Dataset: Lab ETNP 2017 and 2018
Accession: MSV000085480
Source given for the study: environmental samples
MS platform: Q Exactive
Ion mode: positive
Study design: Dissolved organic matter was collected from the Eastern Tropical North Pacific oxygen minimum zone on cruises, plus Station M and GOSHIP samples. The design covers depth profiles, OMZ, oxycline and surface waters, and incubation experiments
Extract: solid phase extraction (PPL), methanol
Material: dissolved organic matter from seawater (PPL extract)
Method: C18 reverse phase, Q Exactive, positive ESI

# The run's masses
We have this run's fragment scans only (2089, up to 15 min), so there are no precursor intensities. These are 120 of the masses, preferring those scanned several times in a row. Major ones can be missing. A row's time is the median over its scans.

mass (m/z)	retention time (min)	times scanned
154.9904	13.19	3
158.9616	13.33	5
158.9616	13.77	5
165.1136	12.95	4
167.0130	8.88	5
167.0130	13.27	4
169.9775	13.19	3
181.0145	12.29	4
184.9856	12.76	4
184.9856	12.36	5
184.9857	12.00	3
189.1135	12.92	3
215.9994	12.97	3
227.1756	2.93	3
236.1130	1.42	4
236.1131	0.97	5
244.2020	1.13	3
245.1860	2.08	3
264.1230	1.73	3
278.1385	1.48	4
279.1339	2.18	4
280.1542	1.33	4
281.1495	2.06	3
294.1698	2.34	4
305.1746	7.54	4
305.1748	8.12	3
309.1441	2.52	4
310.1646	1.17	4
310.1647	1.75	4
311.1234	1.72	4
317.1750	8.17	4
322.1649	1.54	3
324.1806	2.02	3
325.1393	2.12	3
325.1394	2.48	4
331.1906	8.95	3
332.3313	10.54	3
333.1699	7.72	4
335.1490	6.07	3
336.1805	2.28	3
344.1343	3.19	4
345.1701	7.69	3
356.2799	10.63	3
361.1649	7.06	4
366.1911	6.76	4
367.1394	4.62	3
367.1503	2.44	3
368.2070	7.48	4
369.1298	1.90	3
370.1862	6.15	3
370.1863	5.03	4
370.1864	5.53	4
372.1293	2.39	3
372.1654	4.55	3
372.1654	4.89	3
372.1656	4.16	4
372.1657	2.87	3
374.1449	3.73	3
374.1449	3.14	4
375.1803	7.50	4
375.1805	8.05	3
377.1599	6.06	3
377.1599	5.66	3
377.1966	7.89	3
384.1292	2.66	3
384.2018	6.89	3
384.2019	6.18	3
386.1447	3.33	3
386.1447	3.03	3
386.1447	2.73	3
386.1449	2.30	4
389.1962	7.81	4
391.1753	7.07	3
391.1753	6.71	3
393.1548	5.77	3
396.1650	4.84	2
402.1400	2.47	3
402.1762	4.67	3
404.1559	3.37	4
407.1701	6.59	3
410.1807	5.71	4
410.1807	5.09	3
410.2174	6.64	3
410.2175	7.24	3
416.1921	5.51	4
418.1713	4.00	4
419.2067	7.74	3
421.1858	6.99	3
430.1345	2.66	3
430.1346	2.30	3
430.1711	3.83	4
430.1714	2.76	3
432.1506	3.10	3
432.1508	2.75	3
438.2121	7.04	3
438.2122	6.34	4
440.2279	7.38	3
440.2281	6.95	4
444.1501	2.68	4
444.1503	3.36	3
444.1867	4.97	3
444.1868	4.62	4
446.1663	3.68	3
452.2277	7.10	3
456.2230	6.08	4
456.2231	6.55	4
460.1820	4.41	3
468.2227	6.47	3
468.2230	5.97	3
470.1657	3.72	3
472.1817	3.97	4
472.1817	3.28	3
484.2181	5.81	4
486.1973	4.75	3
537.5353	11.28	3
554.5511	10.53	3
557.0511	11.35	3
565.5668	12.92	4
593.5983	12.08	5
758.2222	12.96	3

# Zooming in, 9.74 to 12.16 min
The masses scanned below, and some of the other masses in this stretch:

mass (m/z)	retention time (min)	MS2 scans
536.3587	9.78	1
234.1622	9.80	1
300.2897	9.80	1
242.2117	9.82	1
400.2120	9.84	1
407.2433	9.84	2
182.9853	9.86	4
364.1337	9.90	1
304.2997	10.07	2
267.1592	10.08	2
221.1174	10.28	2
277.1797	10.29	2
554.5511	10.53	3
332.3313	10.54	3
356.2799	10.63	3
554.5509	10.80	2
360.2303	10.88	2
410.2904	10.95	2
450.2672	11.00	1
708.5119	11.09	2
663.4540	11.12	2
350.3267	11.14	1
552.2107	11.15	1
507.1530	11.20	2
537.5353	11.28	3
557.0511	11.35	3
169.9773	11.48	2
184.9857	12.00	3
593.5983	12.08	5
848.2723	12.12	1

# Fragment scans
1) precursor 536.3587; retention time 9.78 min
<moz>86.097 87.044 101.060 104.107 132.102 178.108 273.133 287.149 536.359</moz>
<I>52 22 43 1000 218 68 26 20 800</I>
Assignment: Tentatively LDGCC 20:5, CCC=CCC=CCC=CCC=CCC=CCCCC(=O)OCC(O)COC(OCC[N+](C)(C)C)C(=O)[O-] or a related isomer (C30H49NO7, [M+H]+). This scan alone may not settle the call. (p = 0.69).
Ranked candidates for C30H49NO7 [M+H]+:
LDGCC 20:5, CCC=CCC=CCC=CCC=CCC=CCCCC(=O)OCC(O)COC(OCC[N+](C)(C)C)C(=O)[O-], p=0.19
something else, p=0.81
Assigned peaks:
86.097 C5H12N+
101.060 C5H9O2+
104.107 C5H14NO+
132.102 C6H14NO2+
178.108 C7H16NO4+
536.359 precursor

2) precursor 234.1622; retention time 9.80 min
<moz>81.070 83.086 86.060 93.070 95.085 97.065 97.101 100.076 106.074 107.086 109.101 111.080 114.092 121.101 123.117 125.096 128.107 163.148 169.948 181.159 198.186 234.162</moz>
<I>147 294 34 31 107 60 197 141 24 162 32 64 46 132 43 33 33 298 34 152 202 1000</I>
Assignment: Tentative composition C12H25ClNO+. (p = 0.79).
Assigned peaks:
81.070 C6H9+
83.086 C6H11+ (loss of C6H14ClNO)
86.060 C4H8NO+ (loss of C8H17Cl)
93.070 C7H9+
95.085 C7H11+
97.065 C6H9O+
97.101 C7H13+ (loss of C5H12ClNO)
100.076 C5H10NO+ (loss of C7H15Cl)
107.086 C8H11+
109.101 C8H13+
111.080 C7H11O+
114.092 C6H12NO+ (loss of C6H13Cl)
121.101 C9H13+
123.117 C9H15+
125.096 C8H13O+
128.107 C7H14NO+ (loss of C5H11Cl)
198.186 C12H24NO+ (loss of HCl)
234.162 precursor

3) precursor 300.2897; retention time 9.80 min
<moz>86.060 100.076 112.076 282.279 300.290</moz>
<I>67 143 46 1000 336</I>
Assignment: A weak lead: SPB 18:1;O2, C18H37NO2, [M+H]+. (p = 0.59).
Assigned peaks:
86.060 C4H8NO+
100.076 C5H10NO+
112.076 C6H10NO+
282.279 C18H36NO+ (loss of H2O)
300.290 precursor

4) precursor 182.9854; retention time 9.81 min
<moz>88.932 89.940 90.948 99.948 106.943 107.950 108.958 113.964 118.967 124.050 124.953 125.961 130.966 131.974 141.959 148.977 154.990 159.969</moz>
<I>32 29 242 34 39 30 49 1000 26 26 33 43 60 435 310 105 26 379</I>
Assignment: Reads as iron adduct ion (FeC5H7N2O2+). (p = 0.91)

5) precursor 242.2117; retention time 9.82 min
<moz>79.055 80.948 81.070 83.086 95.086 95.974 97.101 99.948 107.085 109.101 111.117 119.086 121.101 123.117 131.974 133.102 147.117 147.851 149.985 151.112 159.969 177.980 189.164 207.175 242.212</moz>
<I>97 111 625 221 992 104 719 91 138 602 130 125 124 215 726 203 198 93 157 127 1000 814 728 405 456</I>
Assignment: Composition C14H28NO2+; not identified further. (p = 0.99).
Assigned peaks:
79.055 C6H7+
81.070 C6H9+ (loss of C8H19NO2)
83.086 C6H11+ (loss of C8H17NO2)
95.086 C7H11+ (loss of C7H17NO2)
97.101 C7H13+ (loss of C7H15NO2)
107.085 C8H11+
109.101 C8H13+ (loss of C6H15NO2)
111.117 C8H15+ (loss of C6H13NO2)
119.086 C9H11+
121.101 C9H13+
123.117 C9H15+ (loss of C5H13NO2)
133.102 C10H13+
147.117 C11H15+
189.164 C14H21+ (loss of 2 H2O + NH3)
207.175 C14H23O+ (loss of H2O + NH3)
242.212 precursor

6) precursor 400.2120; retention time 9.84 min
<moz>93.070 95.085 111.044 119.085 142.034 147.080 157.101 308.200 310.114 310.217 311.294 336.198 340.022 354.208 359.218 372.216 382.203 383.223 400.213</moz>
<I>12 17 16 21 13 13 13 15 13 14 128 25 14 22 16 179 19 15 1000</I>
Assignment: Tentative composition C23H30NO5+. (p = 0.68).
Assigned peaks:
93.070 C7H9+
95.085 C7H11+
111.044 C6H7O2+
119.085 C9H11+
147.080 C10H11O+
157.101 C12H13+
308.200 C21H26NO+ (loss of C2H4O4)
310.217 C21H28NO+ (loss of C2H2O4)
372.216 C22H30NO4+ (loss of CO)
382.203 C23H28NO4+ (loss of H2O)
400.213 precursor

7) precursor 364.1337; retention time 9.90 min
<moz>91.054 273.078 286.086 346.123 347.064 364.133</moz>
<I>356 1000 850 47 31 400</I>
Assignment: Tentative composition C25H18NO2+. (p = 0.62).
Assigned peaks:
91.054 C7H7+
273.078 C18H11NO2+•
286.086 C19H12NO2+ (loss of C6H6)
346.123 C25H16NO+ (loss of H2O)
364.133 precursor

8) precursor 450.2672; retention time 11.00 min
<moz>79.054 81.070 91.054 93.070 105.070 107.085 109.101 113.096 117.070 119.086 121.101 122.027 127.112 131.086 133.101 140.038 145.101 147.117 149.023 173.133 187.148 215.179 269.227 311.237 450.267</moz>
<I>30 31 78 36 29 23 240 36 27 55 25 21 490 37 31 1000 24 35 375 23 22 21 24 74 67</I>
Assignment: Formula candidates: C25H40NO4S+, score 0.87. Assuming C25H40NO4S+: assigned ions: 311.237 C22H31O+, 149.023 C8H5O3+, 140.038 C3H10NO3S+, 127.112 C8H15O+, 119.086 C9H11+, 109.101 C8H13+, 91.054 C7H7+. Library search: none. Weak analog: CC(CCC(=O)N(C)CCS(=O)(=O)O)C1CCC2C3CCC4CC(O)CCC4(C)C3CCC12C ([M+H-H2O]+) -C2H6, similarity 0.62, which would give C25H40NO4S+.

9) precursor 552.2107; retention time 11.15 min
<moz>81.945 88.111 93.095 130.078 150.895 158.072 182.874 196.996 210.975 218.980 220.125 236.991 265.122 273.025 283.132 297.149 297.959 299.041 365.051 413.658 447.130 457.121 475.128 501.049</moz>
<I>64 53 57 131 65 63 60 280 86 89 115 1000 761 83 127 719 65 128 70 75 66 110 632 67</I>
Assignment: Formula candidates: C25H35N3O9P+, score 0.13. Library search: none.

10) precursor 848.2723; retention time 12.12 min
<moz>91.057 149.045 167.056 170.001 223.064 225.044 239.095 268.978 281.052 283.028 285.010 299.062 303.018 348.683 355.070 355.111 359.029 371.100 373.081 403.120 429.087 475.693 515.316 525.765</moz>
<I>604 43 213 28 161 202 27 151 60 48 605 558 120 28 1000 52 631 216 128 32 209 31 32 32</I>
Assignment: Likely siloxane background ion. (p = 0.95)

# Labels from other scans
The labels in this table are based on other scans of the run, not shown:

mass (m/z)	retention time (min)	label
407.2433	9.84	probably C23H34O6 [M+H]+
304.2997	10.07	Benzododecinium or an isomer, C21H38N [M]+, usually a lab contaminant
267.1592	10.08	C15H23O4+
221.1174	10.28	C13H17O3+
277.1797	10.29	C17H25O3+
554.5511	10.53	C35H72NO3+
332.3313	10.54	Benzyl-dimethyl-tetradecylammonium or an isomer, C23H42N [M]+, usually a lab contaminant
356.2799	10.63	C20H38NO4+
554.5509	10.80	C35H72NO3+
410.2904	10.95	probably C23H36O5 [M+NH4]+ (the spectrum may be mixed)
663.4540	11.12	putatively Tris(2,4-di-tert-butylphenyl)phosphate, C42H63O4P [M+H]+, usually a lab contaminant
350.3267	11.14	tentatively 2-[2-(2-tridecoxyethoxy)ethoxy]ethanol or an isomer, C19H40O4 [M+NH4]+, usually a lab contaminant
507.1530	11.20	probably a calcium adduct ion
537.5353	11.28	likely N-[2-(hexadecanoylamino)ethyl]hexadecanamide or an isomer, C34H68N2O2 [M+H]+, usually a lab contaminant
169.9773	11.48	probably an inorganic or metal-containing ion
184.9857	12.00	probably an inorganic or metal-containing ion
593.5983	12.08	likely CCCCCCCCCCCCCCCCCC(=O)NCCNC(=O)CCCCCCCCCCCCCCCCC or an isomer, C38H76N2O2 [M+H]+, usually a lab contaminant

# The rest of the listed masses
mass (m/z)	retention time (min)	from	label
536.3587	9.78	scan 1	tentatively LDGCC 20:5 or an isomer, C30H49NO7 [M+H]+
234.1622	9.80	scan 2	tentatively C12H25ClNO+
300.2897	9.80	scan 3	tentatively SPB 18:1;O2, C18H37NO2 [M+H]+
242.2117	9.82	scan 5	C14H28NO2+
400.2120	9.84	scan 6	tentatively C23H30NO5+
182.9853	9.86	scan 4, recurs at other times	probably an iron adduct ion (perhaps background, or a peak's tail)
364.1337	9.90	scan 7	tentatively C25H18NO2+
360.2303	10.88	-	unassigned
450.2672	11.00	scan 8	unassigned
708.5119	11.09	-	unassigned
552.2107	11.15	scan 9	unassigned
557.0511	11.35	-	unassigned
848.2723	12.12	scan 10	probably a siloxane background ion